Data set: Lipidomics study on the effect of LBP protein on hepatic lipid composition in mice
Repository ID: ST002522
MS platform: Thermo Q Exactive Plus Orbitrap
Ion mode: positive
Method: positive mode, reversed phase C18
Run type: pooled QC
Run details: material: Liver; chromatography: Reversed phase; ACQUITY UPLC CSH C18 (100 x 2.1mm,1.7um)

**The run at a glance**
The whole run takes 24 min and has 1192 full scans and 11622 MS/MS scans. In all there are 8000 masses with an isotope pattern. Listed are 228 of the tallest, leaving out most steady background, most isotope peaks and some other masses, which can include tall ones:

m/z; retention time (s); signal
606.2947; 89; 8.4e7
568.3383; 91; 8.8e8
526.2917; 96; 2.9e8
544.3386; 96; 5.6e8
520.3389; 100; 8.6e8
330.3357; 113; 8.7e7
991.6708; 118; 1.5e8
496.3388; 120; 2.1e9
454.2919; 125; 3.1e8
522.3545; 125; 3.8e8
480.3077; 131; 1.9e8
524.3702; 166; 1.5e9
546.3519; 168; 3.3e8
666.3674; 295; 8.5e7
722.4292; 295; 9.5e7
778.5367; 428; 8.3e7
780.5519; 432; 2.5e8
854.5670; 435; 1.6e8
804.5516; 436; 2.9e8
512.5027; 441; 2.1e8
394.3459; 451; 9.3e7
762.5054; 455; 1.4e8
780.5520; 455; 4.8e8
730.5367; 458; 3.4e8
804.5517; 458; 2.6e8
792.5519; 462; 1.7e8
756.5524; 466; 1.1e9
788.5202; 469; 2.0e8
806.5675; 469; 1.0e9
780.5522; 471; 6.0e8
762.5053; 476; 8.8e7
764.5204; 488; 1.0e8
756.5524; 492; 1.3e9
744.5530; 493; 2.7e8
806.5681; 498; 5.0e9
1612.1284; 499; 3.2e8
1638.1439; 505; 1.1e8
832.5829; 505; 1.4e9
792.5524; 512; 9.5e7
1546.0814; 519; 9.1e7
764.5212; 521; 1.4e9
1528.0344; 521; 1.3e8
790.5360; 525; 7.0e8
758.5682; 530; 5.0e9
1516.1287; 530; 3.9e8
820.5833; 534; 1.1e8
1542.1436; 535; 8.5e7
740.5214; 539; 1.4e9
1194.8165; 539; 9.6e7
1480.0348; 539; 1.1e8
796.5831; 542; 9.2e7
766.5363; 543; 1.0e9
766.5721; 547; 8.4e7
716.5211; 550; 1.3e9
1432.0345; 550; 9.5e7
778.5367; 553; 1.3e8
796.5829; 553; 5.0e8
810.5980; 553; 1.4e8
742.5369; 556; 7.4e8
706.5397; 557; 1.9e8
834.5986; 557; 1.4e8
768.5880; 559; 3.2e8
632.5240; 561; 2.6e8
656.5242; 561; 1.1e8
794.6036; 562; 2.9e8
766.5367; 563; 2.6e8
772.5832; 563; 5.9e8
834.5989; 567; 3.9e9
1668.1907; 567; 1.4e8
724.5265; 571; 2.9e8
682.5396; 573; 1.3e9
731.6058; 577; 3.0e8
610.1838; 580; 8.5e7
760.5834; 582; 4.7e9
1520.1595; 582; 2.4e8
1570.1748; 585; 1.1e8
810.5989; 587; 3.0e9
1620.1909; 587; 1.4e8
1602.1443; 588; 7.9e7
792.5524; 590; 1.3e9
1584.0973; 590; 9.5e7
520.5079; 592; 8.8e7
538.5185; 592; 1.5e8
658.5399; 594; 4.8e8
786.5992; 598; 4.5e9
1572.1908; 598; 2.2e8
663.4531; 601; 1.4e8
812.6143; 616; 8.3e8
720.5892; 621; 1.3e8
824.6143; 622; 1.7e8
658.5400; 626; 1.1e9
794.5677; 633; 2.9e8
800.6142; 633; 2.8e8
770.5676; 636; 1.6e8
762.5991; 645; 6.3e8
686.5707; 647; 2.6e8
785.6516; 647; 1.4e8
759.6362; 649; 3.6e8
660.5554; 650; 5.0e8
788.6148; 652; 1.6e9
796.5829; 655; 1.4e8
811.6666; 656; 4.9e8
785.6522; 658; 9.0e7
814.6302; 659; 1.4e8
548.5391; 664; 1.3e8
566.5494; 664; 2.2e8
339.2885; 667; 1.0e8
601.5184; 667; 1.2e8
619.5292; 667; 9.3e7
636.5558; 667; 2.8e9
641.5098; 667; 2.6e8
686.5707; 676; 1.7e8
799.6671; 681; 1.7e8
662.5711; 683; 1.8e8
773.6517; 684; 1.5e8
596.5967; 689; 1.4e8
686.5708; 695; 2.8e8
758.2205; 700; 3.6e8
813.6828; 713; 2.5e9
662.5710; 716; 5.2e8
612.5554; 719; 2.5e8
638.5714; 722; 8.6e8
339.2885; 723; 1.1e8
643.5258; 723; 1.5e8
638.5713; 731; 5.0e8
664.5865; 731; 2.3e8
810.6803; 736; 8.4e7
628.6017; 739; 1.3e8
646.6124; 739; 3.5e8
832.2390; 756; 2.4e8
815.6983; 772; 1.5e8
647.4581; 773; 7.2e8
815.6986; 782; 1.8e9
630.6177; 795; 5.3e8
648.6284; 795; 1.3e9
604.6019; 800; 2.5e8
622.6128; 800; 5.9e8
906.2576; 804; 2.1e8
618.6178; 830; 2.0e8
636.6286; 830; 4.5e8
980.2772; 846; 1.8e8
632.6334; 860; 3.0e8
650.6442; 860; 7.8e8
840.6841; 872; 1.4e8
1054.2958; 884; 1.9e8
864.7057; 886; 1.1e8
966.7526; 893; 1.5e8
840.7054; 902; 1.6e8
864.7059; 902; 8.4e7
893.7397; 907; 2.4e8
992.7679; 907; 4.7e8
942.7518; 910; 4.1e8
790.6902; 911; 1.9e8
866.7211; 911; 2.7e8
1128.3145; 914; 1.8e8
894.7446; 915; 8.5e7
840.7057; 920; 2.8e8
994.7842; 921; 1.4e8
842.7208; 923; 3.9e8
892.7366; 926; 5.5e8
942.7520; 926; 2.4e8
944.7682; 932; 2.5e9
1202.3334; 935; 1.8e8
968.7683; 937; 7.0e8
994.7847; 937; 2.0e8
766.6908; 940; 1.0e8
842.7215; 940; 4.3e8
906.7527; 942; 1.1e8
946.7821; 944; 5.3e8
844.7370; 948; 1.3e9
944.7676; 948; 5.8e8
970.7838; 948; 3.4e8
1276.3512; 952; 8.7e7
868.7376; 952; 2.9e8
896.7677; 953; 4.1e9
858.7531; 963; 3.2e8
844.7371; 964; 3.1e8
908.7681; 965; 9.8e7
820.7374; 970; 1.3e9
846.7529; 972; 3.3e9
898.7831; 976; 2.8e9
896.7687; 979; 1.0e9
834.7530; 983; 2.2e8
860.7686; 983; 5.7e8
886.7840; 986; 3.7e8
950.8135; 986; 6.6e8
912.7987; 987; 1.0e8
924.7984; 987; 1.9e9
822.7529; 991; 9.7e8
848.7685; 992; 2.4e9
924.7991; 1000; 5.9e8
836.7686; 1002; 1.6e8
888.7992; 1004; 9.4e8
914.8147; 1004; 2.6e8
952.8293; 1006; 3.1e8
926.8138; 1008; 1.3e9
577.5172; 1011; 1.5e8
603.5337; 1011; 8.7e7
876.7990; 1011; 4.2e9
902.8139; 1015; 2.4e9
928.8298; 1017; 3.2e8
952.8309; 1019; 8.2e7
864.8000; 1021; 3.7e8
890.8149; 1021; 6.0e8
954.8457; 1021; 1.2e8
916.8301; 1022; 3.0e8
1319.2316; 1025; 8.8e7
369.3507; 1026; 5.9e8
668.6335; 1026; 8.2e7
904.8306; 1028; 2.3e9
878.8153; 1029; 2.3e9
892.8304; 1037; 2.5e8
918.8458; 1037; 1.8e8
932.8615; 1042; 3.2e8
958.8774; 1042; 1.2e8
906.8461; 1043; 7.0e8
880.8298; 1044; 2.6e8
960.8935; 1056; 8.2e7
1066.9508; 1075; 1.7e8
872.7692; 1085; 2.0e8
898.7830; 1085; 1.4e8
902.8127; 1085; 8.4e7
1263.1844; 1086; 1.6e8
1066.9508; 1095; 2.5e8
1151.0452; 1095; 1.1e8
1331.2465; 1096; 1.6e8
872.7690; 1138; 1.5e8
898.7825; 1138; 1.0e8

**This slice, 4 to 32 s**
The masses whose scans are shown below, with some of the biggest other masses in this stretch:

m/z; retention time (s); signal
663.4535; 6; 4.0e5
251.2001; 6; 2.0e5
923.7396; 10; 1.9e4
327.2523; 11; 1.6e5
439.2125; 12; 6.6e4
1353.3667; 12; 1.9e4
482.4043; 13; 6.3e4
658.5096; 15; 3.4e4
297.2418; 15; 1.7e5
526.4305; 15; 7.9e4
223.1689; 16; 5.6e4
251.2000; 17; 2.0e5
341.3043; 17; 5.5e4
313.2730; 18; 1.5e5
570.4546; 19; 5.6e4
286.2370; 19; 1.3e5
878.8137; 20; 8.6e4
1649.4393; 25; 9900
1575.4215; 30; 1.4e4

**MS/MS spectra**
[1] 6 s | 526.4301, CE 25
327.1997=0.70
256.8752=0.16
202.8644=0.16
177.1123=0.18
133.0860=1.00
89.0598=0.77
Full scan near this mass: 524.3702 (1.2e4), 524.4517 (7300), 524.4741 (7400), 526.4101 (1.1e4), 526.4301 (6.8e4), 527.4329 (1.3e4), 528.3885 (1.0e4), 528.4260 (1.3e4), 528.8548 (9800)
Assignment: C27H60NO8+; most likely C27H56O8 as [M+NH4]+. No structure assigned.
Ranked candidates for C27H56O8 [M+NH4]+: 0.19 CCCCCCCCCCCCCOCCOCCOCCOCCOCCOCCOCCO | 0.10 CCCCCCCCCCCC(C)OCCOCCOCCOCCOCCOCCOCCO (in silico) | 0.71 not listed

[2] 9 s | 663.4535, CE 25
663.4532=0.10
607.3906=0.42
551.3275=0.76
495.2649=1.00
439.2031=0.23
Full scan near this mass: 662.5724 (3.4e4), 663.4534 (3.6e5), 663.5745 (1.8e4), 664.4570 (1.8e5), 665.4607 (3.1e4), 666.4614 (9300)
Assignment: Neutral formula C42H63O4P ([M+H]+); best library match Tris(2,4-di-tert-butylphenyl)phosphate, SMILES c1cc(C(C)(C)C)cc(C(C)(C)C)c1OP(=O)(Oc1ccc(C(C)(C)C)cc1C(C)(C)C)Oc1ccc(C(C)(C)C)cc1C(C)(C)C. Regioisomers cannot be ruled out by MS2.
Annotated peaks: 663.4532 = C42H64O4P+ (precursor) | 607.3906 = C38H56O4P+ loss of C4H8 | 551.3275 = C34H48O4P+ | 495.2649 = C30H40O4P+ | 439.2031 = C26H32O4P+

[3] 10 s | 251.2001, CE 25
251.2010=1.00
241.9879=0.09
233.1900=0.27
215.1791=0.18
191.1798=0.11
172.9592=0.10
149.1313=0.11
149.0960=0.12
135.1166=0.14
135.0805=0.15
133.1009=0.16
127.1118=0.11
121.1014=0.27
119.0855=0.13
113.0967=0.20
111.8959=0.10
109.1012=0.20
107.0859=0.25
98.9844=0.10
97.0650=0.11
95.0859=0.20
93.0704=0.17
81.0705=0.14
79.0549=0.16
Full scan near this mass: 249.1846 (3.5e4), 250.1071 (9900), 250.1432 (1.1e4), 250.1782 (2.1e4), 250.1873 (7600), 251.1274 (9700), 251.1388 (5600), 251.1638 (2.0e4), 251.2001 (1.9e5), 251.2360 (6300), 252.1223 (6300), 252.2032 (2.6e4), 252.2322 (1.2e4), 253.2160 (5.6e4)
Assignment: Composition C16H27O2+; not identified further.
Annotated peaks: 251.2010 = C16H27O2+ (precursor) | 233.1900 = C16H25O+ loss of H2O | 215.1791 = C16H23+ loss of 2 H2O | 191.1798 = C14H23+ loss of C2H4O2 | 149.0960 = C10H13O+ | 135.1166 = C10H15+ | 135.0805 = C9H11O+ | 133.1009 = C10H13+ | 127.1118 = C8H15O+ | 121.1014 = C9H13+ | 119.0855 = C9H11+ | 113.0967 = C7H13O+ | 109.1012 = C8H13+ | 107.0859 = C8H11+ | 97.0650 = C6H9O+ | 95.0859 = C7H11+ | 93.0704 = C7H9+ | 81.0705 = C6H9+ | 79.0549 = C6H7+

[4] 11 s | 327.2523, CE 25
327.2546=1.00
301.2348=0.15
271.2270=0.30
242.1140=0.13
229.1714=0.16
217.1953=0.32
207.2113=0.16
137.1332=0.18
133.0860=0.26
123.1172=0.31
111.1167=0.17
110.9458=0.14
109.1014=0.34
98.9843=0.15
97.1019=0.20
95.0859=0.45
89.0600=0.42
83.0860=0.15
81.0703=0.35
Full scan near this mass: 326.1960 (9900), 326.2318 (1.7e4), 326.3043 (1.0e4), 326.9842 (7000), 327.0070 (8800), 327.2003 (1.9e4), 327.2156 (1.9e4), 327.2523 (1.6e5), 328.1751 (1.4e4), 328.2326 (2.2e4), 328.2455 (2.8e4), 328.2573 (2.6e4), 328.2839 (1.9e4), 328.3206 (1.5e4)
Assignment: Best ion formula, uncertain: C19H35O4+.
Annotated peaks: 327.2546 = C19H35O4+ (precursor) | 271.2270 = C16H31O3+ loss of C3H4O | 217.1953 = C16H25+ | 207.2113 = C15H27+ | 137.1332 = C10H17+ | 123.1172 = C9H15+ | 111.1167 = C8H15+ | 109.1014 = C8H13+ | 97.1019 = C7H13+ | 95.0859 = C7H11+ | 83.0860 = C6H11+ | 81.0703 = C6H9+

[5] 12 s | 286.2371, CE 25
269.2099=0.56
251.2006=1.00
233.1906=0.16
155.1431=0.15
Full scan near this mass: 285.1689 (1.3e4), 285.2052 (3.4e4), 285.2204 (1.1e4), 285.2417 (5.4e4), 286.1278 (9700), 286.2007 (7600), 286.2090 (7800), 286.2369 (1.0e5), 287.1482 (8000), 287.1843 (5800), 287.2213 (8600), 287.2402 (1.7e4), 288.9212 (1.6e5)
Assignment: C16H32NO3+; most likely C16H28O3 as [M+NH4]+. No structure assigned.
Annotated peaks: 251.2006 = C16H27O2+ loss of H2O + NH3 | 233.1906 = C16H25O+ loss of 2 H2O + NH3 | 155.1431 = C10H19O+

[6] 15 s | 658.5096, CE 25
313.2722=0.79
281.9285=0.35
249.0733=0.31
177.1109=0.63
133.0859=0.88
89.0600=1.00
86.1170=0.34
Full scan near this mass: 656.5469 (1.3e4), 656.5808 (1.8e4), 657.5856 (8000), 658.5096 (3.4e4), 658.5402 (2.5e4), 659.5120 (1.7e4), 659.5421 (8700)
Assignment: [M+NH4]+ of C33H68O11; a weak lead is C13-Alcohol-10-ethoxylate, CCCCCCCCCCCCCOCCOCCOCCOCCOCCOCCOCCOCCOCCOCCO or something close to it.

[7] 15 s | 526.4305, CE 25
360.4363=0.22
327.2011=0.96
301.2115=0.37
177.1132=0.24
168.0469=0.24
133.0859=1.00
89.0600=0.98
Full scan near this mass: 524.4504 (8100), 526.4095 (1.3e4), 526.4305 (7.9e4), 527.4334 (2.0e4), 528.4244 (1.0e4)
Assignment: C27H60NO8+; most likely C27H56O8 as [M+NH4]+. No structure assigned.
Annotated peaks: 327.2011 = C14H31O8+
Ranked candidates for C27H56O8 [M+NH4]+: 0.19 CCCCCCCCCCCCCOCCOCCOCCOCCOCCOCCOCCO | 0.10 CCCCCCCCCCCC(C)OCCOCCOCCOCCOCCOCCOCCO (in silico) | 0.71 not listed

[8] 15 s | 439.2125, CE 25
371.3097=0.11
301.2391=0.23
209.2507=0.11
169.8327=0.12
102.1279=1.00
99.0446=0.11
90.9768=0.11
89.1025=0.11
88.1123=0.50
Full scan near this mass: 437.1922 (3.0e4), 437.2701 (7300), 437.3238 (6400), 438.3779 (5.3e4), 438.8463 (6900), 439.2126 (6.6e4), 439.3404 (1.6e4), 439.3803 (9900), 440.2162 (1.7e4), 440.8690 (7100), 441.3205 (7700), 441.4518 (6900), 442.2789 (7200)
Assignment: Low-mass fragments fit 102.1279 C6H16N+, 99.0446 C5H7O2+, 88.1123 C5H14N+. Formula: undetermined. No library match.

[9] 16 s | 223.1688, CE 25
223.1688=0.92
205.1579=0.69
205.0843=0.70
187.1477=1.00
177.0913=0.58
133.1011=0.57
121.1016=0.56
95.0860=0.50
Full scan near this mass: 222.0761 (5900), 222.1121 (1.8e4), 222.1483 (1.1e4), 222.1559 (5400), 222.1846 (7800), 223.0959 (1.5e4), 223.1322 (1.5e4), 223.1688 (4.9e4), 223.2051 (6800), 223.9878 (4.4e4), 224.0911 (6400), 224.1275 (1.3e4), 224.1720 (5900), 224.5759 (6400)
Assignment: Composition C14H23O2+; not identified further.
Annotated peaks: 223.1688 = C14H23O2+ (precursor) | 187.1477 = C14H19+ loss of 2 H2O | 133.1011 = C10H13+ loss of C4H10O2 | 121.1016 = C9H13+ | 95.0860 = C7H11+
Ranked candidates for C14H22O2 [M+H]+: 0.06 3,3,8-trimethyl-4-oxatricyclo[6.3.1.01,5]dodecan-12-one, CC1(C)CC23CCCC(C)(CCC2O1)C3=O | 0.06 Rishitin, C=C(C)C1CCC2=C(C1)C(C)C(O)C(O)C2 | 0.88 not listed

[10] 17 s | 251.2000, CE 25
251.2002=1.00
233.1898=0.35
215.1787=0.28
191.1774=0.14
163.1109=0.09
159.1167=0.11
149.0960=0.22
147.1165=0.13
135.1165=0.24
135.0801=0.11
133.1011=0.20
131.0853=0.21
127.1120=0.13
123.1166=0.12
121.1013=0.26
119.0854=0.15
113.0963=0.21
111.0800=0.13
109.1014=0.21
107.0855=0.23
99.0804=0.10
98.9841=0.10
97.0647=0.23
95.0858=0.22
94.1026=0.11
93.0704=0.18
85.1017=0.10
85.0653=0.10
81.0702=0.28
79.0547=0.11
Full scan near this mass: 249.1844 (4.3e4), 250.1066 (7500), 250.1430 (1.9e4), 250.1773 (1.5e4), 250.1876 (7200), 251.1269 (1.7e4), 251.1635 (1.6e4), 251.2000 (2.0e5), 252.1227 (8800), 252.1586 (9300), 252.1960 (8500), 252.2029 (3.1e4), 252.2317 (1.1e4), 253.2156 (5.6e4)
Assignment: Composition C16H27O2+; not identified further.
Annotated peaks: 251.2002 = C16H27O2+ (precursor) | 233.1898 = C16H25O+ loss of H2O | 149.0960 = C10H13O+ | 147.1165 = C11H15+ | 135.1165 = C10H15+ | 135.0801 = C9H11O+ | 133.1011 = C10H13+ | 131.0853 = C10H11+ | 127.1120 = C8H15O+ | 123.1166 = C9H15+ | 121.1013 = C9H13+ | 119.0854 = C9H11+ | 113.0963 = C7H13O+ | 111.0800 = C7H11O+ | 109.1014 = C8H13+ | 107.0855 = C8H11+ | 99.0804 = C6H11O+ | 97.0647 = C6H9O+ | 95.0858 = C7H11+ | 93.0704 = C7H9+ | 85.1017 = C6H13+ | 85.0653 = C5H9O+ | 81.0702 = C6H9+ | 79.0547 = C6H7+

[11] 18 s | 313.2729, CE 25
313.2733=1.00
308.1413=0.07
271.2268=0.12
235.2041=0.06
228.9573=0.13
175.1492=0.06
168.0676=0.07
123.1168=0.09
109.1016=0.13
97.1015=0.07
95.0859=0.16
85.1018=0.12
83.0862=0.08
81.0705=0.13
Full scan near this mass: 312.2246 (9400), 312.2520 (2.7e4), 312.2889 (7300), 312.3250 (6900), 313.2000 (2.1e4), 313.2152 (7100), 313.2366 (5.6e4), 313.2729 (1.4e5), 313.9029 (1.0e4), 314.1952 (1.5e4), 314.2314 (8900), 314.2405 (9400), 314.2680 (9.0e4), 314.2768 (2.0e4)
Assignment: Composition C19H37O3+; not identified further. Class: Glycerolipids. Possibly formed in the source.
Annotated peaks: 313.2733 = C19H37O3+ (precursor) | 271.2268 = C16H31O3+ loss of C3H6 | 123.1168 = C9H15+ | 109.1016 = C8H13+ | 97.1015 = C7H13+ | 95.0859 = C7H11+ | 85.1018 = C6H13+ | 83.0862 = C6H11+ | 81.0705 = C6H9+

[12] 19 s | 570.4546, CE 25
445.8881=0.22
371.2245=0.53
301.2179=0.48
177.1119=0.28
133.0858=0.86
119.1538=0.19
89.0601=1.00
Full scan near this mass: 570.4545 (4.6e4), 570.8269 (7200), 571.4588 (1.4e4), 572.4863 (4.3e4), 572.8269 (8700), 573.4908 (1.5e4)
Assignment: C29H64NO9+; most likely C29H60O9 as [M+NH4]+. No structure assigned.
Annotated peaks: 301.2179 = C20H29O2+ | 177.1119 = C8H17O4+ | 133.0858 = C6H13O3+ | 89.0601 = C4H9O2+
Ranked candidates for C29H60O9 [M+NH4]+: 0.26 CCCCCCCCCCCC(C)OCCOCCOCCOCCOCCOCCOCCOCCO | 0.14 CCCCCCCCCCCCCOCCOCCOCCOCCOCCOCCOCCOCCO | 0.04 CCCCCCCCCCC(CC)OCCOCCOCCOCCOCCOCCOCCOCCO (in silico) | 0.03 CCCCCCC(CCCCCC)OCCOCCOCCOCCOCCOCCOCCOCCO (in silico) | 0.53 not listed

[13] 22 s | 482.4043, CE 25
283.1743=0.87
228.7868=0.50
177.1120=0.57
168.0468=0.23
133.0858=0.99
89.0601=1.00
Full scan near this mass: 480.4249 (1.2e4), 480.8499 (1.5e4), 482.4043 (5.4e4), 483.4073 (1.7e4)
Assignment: C25H56NO7+; most likely C25H52O7 as [M+NH4]+. No structure assigned. Class: Organooxygen compounds.
Annotated peaks: 283.1743 = C12H27O7+
Ranked candidates for C25H52O7 [M+NH4]+: 0.28 CCCCCCCCCCCCCOCCOCCOCCOCCOCCOCCO | 0.06 CCCCCCCCCCCC(C)OCCOCCOCCOCCOCCOCCO (in silico) | 0.66 not listed

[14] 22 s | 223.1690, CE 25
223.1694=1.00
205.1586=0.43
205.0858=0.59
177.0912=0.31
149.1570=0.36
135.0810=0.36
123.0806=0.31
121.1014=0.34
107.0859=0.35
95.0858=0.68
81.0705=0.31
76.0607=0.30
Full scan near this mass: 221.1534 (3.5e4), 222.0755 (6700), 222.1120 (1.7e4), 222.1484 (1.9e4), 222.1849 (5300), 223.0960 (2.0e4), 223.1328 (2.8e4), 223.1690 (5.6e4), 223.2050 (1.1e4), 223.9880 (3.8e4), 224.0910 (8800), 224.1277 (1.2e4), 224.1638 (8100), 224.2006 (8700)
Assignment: Composition C14H23O2+; not identified further.
Annotated peaks: 223.1694 = C14H23O2+ (precursor) | 205.1586 = C14H21O+ loss of H2O | 135.0810 = C9H11O+ loss of C5H12O | 123.0806 = C8H11O+ | 121.1014 = C9H13+ | 107.0859 = C8H11+ | 95.0858 = C7H11+ | 81.0705 = C6H9+
Ranked candidates for C14H22O2 [M+H]+: 0.27 CC1CCC(=O)C2(O)CCC3C(C12)C3(C)C | 0.12 CC(C)C1CCC(C)C2(O)CCC(=O)C=C12 | 0.06 C=CC1(C)CC=C(C2(O)CCC(C)C2C)O1 | 0.55 not listed

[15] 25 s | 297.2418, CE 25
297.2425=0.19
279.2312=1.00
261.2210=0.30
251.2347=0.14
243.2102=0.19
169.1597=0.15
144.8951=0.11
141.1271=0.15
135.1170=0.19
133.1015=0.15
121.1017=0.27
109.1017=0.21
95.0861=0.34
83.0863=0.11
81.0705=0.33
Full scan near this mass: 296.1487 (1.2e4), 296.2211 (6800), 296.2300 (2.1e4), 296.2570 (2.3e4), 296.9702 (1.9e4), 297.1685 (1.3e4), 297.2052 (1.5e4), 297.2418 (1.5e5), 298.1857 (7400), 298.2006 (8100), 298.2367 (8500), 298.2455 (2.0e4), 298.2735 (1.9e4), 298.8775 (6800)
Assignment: Composition C18H33O3+; not identified further.
Annotated peaks: 297.2425 = C18H33O3+ (precursor) | 279.2312 = C18H31O2+ loss of H2O | 261.2210 = C18H29O+ loss of 2 H2O | 243.2102 = C18H27+ loss of 3 H2O | 169.1597 = C11H21O+ | 141.1271 = C9H17O+ | 135.1170 = C10H15+ | 133.1015 = C10H13+ | 121.1017 = C9H13+ | 109.1017 = C8H13+ | 95.0861 = C7H11+ | 83.0863 = C6H11+ | 81.0705 = C6H9+

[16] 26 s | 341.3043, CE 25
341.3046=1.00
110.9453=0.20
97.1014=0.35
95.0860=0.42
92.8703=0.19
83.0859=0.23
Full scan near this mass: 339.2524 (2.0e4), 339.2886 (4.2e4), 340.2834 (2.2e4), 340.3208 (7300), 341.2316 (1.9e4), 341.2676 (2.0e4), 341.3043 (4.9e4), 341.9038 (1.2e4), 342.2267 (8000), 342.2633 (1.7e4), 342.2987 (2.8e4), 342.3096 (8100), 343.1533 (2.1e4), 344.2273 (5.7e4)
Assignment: Composition C21H41O3+; not identified further.
Annotated peaks: 341.3046 = C21H41O3+ (precursor) | 97.1014 = C7H13+ | 95.0860 = C7H11+ | 83.0859 = C6H11+
Ranked candidates for C21H40O3 [M+H]+: 0.05 Glycidyl stearate, CCCCCCCCCCCCCCCCCC(=O)OCC1CO1 | 0.03 methyl 2-(6-tridecyloxan-2-yl)acetate, CCCCCCCCCCCCCC1CCCC(CC(=O)OC)O1 | 0.03 [(Z)-octadec-9-enyl] 2-hydroxypropanoate, CCCCCCCCC=CCCCCCCCCOC(=O)C(C)O | 0.89 not listed

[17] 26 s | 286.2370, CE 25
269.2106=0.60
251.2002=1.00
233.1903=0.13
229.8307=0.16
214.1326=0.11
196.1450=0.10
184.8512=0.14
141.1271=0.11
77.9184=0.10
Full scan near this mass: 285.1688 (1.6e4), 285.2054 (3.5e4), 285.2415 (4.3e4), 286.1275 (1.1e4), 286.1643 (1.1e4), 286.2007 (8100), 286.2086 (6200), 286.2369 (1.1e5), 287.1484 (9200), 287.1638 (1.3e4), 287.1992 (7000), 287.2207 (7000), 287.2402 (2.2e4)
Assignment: C16H32NO3+; most likely C16H28O3 as [M+NH4]+. No structure assigned.
Annotated peaks: 269.2106 = C16H29O3+ loss of NH3 | 251.2002 = C16H27O2+ loss of H2O + NH3 | 233.1903 = C16H25O+ loss of 2 H2O + NH3 | 141.1271 = C9H17O+

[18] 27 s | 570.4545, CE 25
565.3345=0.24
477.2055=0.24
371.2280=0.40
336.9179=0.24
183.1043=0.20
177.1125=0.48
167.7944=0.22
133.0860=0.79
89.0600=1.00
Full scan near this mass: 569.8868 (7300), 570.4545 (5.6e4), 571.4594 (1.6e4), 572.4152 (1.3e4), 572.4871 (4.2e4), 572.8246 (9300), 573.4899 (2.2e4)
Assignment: Composition C29H64NO9+; not identified further. Class: Organooxygen compounds.
Annotated peaks: 371.2280 = C16H35O9+ | 183.1043 = C13H13N+• | 177.1125 = C8H17O4+ | 133.0860 = C6H13O3+ | 89.0600 = C4H9O2+

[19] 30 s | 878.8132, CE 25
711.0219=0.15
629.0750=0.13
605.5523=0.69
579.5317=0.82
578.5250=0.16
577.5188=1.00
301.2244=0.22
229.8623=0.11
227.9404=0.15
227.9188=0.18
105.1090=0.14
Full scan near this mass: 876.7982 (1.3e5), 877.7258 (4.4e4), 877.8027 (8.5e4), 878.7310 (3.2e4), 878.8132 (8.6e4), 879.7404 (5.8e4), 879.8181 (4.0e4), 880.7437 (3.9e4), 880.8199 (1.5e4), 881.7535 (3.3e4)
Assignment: Composition C55H108NO6+; not identified further.
Annotated peaks: 605.5523 = C39H73O4+ | 577.5188 = C37H69O4+

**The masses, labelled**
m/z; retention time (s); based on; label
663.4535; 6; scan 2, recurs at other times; putatively Tris(2,4-di-tert-butylphenyl)phosphate, C42H63O4P [M+H]+, usually a lab contaminant (perhaps background, or a peak's tail)
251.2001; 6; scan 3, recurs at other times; C16H27O2+ (perhaps background, or a peak's tail)
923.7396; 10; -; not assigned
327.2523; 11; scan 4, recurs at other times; tentatively C19H35O4+ (perhaps background, or a peak's tail)
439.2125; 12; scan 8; not assigned
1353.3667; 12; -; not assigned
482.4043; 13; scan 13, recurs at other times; probably C25H52O7 [M+NH4]+ (perhaps background, or a peak's tail)
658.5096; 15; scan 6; tentatively C13-Alcohol-10-ethoxylate or an isomer, C33H68O11 [M+NH4]+, usually a lab contaminant
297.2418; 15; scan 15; C18H33O3+
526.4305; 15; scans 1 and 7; probably C27H56O8 [M+NH4]+
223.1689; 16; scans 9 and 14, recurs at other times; C14H23O2+ (perhaps background, or a peak's tail)
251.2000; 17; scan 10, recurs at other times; C16H27O2+ (perhaps background, or a peak's tail)
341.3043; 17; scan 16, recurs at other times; C21H41O3+ (perhaps background, or a peak's tail)
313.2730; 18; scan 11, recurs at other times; C19H37O3+ (perhaps background, or a peak's tail)
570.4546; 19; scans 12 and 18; probably C29H60O9 [M+NH4]+
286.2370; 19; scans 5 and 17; probably C16H28O3 [M+NH4]+
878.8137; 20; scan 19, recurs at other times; C55H108NO6+ (perhaps background, or a peak's tail)
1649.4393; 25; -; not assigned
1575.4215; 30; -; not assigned